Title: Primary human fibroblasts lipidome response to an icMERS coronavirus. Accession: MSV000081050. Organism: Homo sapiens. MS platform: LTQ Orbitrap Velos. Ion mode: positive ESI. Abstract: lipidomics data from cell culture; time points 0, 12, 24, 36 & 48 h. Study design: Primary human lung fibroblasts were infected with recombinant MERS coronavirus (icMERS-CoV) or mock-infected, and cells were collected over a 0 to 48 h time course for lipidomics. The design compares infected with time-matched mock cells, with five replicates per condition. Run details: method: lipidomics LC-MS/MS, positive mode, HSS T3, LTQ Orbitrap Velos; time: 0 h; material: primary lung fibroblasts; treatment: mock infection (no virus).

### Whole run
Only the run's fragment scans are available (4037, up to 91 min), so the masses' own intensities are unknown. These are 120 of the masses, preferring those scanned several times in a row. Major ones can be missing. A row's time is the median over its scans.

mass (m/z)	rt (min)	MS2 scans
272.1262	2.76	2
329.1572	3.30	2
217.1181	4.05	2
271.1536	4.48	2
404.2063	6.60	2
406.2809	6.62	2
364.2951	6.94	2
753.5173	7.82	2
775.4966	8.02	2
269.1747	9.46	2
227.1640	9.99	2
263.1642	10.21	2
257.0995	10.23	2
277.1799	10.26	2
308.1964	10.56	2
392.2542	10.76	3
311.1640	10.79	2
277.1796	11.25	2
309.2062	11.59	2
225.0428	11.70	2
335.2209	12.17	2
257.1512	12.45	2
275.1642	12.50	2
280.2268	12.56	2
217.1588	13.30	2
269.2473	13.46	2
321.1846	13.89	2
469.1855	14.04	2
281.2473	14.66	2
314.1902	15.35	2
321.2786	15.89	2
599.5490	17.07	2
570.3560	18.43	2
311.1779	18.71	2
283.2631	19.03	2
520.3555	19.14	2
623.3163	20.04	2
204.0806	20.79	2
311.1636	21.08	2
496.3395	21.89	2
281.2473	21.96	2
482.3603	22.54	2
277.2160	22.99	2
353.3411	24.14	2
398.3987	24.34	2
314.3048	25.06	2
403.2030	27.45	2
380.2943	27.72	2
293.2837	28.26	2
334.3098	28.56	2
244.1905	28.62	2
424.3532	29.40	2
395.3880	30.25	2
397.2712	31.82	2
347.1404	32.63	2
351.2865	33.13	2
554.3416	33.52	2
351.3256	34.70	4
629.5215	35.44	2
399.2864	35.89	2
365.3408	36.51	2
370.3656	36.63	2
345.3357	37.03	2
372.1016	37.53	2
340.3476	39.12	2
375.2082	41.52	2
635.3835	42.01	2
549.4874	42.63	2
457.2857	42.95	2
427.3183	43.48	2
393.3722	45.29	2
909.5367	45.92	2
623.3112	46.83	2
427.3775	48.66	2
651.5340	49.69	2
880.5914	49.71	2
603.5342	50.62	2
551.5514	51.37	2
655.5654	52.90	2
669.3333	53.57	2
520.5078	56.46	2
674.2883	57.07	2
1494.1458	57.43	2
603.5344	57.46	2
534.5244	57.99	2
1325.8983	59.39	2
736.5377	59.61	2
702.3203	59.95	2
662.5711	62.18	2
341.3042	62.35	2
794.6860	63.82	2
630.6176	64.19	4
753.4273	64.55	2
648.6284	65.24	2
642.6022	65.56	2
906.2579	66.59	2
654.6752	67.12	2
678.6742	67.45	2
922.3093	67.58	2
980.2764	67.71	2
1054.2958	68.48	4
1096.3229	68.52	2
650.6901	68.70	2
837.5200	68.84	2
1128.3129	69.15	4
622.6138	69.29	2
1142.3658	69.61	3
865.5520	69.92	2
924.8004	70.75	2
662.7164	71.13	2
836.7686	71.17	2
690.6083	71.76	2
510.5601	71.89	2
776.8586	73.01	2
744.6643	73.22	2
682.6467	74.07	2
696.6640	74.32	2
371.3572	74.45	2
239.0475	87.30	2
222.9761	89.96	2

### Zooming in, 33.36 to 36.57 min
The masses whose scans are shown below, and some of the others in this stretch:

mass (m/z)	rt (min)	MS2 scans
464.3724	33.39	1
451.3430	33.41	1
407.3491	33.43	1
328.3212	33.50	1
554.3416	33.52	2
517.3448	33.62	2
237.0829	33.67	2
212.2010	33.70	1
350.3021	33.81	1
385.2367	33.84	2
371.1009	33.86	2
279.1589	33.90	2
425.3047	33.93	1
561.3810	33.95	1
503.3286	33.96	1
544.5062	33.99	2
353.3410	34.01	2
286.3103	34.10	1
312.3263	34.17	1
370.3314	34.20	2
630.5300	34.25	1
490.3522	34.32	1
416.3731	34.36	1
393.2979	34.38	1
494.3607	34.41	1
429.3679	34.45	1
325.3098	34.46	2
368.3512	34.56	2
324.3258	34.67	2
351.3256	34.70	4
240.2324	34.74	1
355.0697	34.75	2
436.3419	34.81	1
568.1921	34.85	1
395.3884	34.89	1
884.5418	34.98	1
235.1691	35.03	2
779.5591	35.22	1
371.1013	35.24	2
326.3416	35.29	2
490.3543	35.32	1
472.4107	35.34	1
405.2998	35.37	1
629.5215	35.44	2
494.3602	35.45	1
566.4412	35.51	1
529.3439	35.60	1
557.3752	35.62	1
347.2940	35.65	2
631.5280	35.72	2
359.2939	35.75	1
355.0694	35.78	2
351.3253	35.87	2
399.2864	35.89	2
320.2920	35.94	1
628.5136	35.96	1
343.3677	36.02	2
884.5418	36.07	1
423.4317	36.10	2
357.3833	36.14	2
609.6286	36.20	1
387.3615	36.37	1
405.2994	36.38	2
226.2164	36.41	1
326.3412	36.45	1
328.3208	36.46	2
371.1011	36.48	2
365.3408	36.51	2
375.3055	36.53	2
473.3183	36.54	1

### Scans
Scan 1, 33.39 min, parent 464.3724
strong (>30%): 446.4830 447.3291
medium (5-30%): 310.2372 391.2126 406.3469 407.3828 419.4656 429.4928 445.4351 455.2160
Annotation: Tentative composition C28H50NO4+. A better scan would help confirm this. Much of the strong signal is not assigned to this ion.

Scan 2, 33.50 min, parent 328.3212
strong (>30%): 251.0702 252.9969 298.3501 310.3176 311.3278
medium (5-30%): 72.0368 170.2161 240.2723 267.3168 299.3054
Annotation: Tentative composition C20H42NO2+.

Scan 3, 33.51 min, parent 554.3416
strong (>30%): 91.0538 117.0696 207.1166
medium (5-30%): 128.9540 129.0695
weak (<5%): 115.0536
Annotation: Small ions: 129.0695 C10H9+, 117.0696 C9H9+, 91.0538 C7H7+. Commonly read as 91.0538 (benzyl or tropylium), though other structures fit. Formula: undetermined. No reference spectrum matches.

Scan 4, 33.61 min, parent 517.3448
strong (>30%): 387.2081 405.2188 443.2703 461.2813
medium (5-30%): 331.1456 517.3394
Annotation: Neutral losses: C4H8 to 461.2813. Ranked ion formulas (unconfirmed): C31H50O4P+ 0.20. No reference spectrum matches.

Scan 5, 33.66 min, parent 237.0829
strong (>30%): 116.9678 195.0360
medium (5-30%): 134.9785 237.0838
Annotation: Reads as inorganic or metal-containing ion.

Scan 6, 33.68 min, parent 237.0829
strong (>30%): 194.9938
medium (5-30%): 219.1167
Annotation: Reads as inorganic or metal-containing ion. A better scan would help confirm this.

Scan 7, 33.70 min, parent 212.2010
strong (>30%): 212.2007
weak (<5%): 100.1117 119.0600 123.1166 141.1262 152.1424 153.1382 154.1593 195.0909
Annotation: Tentative composition C13H26NO+. A better scan would help confirm this.

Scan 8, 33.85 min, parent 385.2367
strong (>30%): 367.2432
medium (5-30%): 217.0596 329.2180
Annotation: The ion is C24H33O4+. A better scan would help confirm this. Much of the strong signal is not assigned to this ion.

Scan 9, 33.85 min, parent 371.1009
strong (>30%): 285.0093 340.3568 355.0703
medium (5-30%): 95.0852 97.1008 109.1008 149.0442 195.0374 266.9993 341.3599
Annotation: Reads as siloxane background ion. A better scan would help confirm this.

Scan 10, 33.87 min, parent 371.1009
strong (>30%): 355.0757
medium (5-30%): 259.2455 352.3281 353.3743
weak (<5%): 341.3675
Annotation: Reads as siloxane background ion. A better scan would help confirm this.

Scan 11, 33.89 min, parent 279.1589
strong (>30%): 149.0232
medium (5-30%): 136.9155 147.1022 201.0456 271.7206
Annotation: Ion C16H23O4+, likely [M+H]+ of C16H22O4; structure open. Likely class: Benzene and substituted derivatives.
Peak formulas, by exact mass:
149.0232: C8H5O3+ loss of C8H18O
147.1022: C7H15O3+ loss of C9H8O

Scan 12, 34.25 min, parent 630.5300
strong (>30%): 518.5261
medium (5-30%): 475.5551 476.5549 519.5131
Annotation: Reads as inorganic or metal-containing ion.

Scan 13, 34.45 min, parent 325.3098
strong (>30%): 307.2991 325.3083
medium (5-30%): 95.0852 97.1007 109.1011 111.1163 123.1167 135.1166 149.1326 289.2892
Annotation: Ion C21H41O2+, likely [M+H]+ of C21H40O2; structure open. Likely class: Fatty Acyls.
Peak formulas, by exact mass:
325.3083: C21H41O2+ precursor
307.2991: C21H39O+ loss of H2O
289.2892: C21H37+ loss of 2 H2O
149.1326: C11H17+
135.1166: C10H15+
123.1167: C9H15+
111.1163: C8H15+
109.1011: C8H13+
97.1007: C7H13+
95.0852: C7H11+

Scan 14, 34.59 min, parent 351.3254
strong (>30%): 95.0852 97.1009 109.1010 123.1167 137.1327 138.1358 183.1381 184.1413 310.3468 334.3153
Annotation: The ion is C23H43O2+. A better scan would help confirm this.

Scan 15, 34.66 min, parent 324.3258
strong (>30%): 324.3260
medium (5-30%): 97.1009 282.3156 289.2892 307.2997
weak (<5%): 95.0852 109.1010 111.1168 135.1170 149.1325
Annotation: Ion C21H42NO+, likely [M+H]+ of C21H41NO; structure open. Likely class: Fatty Acyls.
Peak formulas, by exact mass:
324.3260: C21H42NO+ precursor
307.2997: C21H39O+ loss of NH3
289.2892: C21H37+ loss of H2O + NH3
282.3156: C19H40N+ loss of C2H2O
149.1325: C11H17+
135.1170: C10H15+
111.1168: C8H15+
109.1010: C8H13+
97.1009: C7H13+
95.0852: C7H11+

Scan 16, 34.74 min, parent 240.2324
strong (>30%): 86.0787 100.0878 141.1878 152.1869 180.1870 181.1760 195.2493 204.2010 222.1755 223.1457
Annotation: Formula: undetermined. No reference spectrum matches.

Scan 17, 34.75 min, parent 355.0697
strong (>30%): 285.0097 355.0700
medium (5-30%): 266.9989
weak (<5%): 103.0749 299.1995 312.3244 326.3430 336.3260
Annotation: Reads as siloxane background ion.

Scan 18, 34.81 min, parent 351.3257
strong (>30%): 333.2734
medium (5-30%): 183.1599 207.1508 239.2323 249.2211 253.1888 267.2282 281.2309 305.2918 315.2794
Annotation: The ion is C23H43O2+. A better scan would help confirm this. Much of the strong signal is not assigned to this ion.

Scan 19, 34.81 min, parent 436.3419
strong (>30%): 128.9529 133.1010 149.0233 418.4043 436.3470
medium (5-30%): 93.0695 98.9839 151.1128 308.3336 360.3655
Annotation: Tentative composition C26H46NO4+.

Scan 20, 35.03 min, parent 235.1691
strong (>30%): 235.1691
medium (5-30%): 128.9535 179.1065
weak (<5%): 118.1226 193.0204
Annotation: Tentative composition C15H23O2+. The call may need more than this one scan.

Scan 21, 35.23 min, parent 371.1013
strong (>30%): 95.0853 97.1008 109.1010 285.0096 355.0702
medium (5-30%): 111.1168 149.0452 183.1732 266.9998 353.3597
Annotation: Reads as siloxane background ion. A better scan would help confirm this.

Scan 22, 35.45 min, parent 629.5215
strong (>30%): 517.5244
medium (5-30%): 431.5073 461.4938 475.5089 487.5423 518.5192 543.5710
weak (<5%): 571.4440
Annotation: Reads as inorganic or metal-containing ion.

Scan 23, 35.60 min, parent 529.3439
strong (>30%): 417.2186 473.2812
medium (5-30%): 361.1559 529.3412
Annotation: Tentative composition C32H50O4P+.
Peak formulas, by exact mass:
529.3412: C32H50O4P+ precursor
473.2812: C28H42O4P+ loss of C4H8
417.2186: C24H34O4P+ loss of C8H16
361.1559: C20H26O4P+ loss of C12H24

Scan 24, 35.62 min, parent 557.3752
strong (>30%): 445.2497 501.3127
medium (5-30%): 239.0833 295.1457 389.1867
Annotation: Neutral losses: C4H8 to 501.3127. Ranked ion formulas (unconfirmed): C34H54O4P+ 0.42. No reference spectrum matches.

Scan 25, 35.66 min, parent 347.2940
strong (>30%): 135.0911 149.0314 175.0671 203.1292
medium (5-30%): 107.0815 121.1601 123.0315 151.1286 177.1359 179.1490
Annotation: The ion is C23H39O2+. A better scan would help confirm this. Much of the strong signal is not assigned to this ion.

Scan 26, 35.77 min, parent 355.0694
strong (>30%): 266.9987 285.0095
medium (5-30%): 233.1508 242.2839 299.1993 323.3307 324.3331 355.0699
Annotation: Reads as siloxane background ion.

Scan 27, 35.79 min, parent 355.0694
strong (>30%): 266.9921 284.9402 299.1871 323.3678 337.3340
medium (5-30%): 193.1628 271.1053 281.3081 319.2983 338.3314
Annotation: Reads as siloxane background ion. A better scan would help confirm this.

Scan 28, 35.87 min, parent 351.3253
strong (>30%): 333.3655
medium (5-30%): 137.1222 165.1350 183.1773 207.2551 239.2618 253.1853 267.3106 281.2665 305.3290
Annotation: The ion is C23H43O2+. A better scan would help confirm this. Much of the strong signal is not assigned to this ion.

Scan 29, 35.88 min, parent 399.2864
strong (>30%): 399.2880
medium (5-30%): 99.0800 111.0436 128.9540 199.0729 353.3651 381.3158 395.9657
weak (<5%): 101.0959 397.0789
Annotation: Small ions: 101.0959 C6H13O+. Formula: undetermined. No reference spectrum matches.

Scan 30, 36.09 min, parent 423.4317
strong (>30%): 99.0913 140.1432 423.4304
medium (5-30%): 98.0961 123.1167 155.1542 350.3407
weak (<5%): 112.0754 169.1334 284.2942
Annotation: [M+H]+ of C27H54N2O; a weak lead is N-(2,2,6,6-tetramethylpiperidin-4-yl)octadecanamide, CCCCCCCCCCCCCCCCCC(=O)NC1CC(C)(C)NC(C)(C)C1 or something close to it.
Peak formulas, by exact mass:
423.4304: C27H55N2O+ precursor
350.3407: C23H44NO+ loss of C4H11N
284.2942: C18H38NO+ loss of C9H17N
169.1334: C9H17N2O+
155.1542: C9H19N2+
140.1432: C9H18N+
123.1167: C9H15+
112.0754: C6H10NO+
99.0913: C5H11N2+
98.0961: C6H12N+

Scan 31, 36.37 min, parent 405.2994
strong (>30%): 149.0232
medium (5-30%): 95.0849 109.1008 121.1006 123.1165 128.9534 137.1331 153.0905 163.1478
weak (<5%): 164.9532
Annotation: Tentative composition C25H41O4+. Likely class: Benzene and substituted derivatives.
Peak formulas, by exact mass:
163.1478: C12H19+
153.0905: C9H13O2+
149.0232: C8H5O3+
137.1331: C10H17+
123.1165: C9H15+
121.1006: C9H13+
109.1008: C8H13+
95.0849: C7H11+

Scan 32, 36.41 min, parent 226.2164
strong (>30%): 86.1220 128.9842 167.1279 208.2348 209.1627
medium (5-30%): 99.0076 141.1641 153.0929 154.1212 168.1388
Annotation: Small ions: 168.1388 C10H18NO+, 141.1641 C10H21+. Formula: undetermined. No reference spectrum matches.

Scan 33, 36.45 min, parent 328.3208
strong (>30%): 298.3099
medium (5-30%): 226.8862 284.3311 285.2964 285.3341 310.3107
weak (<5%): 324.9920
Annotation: Tentative composition C20H42NO2+.
Peak formulas, by exact mass:
310.3107: C20H40NO+ loss of H2O
298.3099: C19H40NO+ loss of CH2O
284.3311: C19H42N+ loss of CO2

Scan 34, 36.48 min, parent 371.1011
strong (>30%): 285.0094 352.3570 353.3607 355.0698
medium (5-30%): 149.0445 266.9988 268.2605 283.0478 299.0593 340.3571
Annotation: Reads as siloxane background ion.

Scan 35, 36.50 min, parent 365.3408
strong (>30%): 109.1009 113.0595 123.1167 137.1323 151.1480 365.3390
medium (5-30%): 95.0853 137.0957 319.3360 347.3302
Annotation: The ion is C24H45O2+.
Peak formulas, by exact mass:
365.3390: C24H45O2+ precursor
347.3302: C24H43O+ loss of H2O
319.3360: C23H43+ loss of CH2O2
151.1480: C11H19+
137.1323: C10H17+
137.0957: C9H13O+
123.1167: C9H15+
113.0595: C6H9O2+
109.1009: C8H13+
95.0853: C7H11+

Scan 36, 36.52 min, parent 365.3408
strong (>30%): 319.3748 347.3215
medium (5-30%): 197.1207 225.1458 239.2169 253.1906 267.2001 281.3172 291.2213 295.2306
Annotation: The ion is C24H45O2+. A better scan would help confirm this. Much of the strong signal is not assigned to this ion.

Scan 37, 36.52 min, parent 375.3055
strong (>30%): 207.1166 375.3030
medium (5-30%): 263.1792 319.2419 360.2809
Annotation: Tentative composition C28H39+.
Peak formulas, by exact mass:
375.3030: C28H39+ precursor
360.2809: C27H36+•
319.2419: C24H31+ loss of C4H8
263.1792: C20H23+ loss of C8H16
207.1166: C16H15+ loss of C12H24

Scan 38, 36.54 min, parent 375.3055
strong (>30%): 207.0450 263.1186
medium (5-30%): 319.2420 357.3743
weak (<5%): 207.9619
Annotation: Tentative composition C28H39+. A better scan would help confirm this. Much of the strong signal is not assigned to this ion.

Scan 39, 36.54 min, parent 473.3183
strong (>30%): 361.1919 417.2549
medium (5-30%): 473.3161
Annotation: Ion C29H46O3P+, likely [M+H]+ of C29H45O3P; structure open. Likely class: Benzene and substituted derivatives.
Peak formulas, by exact mass:
473.3161: C29H46O3P+ precursor
417.2549: C25H38O3P+ loss of C4H8
361.1919: C21H30O3P+ loss of C8H16

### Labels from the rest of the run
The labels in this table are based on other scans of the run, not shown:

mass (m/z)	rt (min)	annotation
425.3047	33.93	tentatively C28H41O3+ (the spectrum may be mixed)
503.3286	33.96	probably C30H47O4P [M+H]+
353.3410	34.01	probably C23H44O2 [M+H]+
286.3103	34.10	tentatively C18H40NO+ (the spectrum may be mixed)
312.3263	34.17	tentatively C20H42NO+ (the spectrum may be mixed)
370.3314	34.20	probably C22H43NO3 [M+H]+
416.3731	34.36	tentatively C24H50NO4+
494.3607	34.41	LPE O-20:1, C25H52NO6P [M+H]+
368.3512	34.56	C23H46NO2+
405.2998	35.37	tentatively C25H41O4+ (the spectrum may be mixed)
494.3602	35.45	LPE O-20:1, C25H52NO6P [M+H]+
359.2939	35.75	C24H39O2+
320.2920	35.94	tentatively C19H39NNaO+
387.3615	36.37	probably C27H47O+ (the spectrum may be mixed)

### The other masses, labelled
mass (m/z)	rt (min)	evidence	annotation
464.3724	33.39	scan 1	tentatively C28H50NO4+ (the spectrum may be mixed)
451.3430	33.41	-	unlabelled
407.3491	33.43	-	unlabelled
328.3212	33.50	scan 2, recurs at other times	tentatively C20H42NO2+ (perhaps background, or a peak's tail)
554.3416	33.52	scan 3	unlabelled
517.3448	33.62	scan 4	unlabelled
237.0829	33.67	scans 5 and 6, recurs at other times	probably an inorganic or metal-containing ion (perhaps background, or a peak's tail)
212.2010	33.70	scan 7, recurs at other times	tentatively C13H26NO+ (perhaps background, or a peak's tail)
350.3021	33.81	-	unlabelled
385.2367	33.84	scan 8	probably C24H33O4+ (the spectrum may be mixed)
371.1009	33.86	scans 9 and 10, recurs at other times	probably a siloxane background ion (perhaps background, or a peak's tail)
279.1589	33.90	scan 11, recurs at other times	probably C16H22O4 [M+H]+ (perhaps background, or a peak's tail)
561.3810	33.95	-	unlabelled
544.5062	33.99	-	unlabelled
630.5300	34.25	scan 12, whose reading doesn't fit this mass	unlabelled
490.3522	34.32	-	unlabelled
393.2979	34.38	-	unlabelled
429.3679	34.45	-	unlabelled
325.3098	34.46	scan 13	probably C21H40O2 [M+H]+
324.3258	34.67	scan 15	probably C21H41NO [M+H]+
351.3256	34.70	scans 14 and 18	probably C23H43O2+
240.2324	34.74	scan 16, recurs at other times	unlabelled (perhaps background, or a peak's tail)
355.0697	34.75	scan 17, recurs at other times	probably a siloxane background ion (perhaps background, or a peak's tail)
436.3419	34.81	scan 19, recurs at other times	tentatively C26H46NO4+ (perhaps background, or a peak's tail)
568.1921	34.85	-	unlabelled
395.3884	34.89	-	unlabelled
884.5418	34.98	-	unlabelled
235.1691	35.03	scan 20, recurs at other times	tentatively C15H23O2+ (perhaps background, or a peak's tail)
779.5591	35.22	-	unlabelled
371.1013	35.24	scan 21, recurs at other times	probably a siloxane background ion (perhaps background, or a peak's tail)
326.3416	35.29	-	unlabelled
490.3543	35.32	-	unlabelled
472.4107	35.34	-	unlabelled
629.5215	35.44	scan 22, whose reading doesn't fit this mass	unlabelled
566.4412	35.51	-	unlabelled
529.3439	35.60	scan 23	tentatively C32H50O4P+
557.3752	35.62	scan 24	unlabelled
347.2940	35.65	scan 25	probably C23H39O2+ (the spectrum may be mixed)
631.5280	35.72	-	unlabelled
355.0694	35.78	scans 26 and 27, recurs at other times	probably a siloxane background ion (perhaps background, or a peak's tail)
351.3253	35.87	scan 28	probably C23H43O2+ (the spectrum may be mixed)
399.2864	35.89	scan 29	unlabelled
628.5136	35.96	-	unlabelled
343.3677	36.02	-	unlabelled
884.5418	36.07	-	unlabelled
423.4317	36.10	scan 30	tentatively N-(2,2,6,6-tetramethylpiperidin-4-yl)octadecanamide or an isomer, C27H54N2O [M+H]+, usually a lab contaminant
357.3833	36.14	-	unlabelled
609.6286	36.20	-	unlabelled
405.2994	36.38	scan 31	tentatively C25H41O4+
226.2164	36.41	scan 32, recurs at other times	unlabelled (perhaps background, or a peak's tail)
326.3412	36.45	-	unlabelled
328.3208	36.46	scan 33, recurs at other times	tentatively C20H42NO2+ (perhaps background, or a peak's tail)
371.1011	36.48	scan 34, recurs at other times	probably a siloxane background ion (perhaps background, or a peak's tail)
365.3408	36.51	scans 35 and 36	C24H45O2+
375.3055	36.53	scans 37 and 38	tentatively C28H39+
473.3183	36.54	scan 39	probably C29H45O3P [M+H]+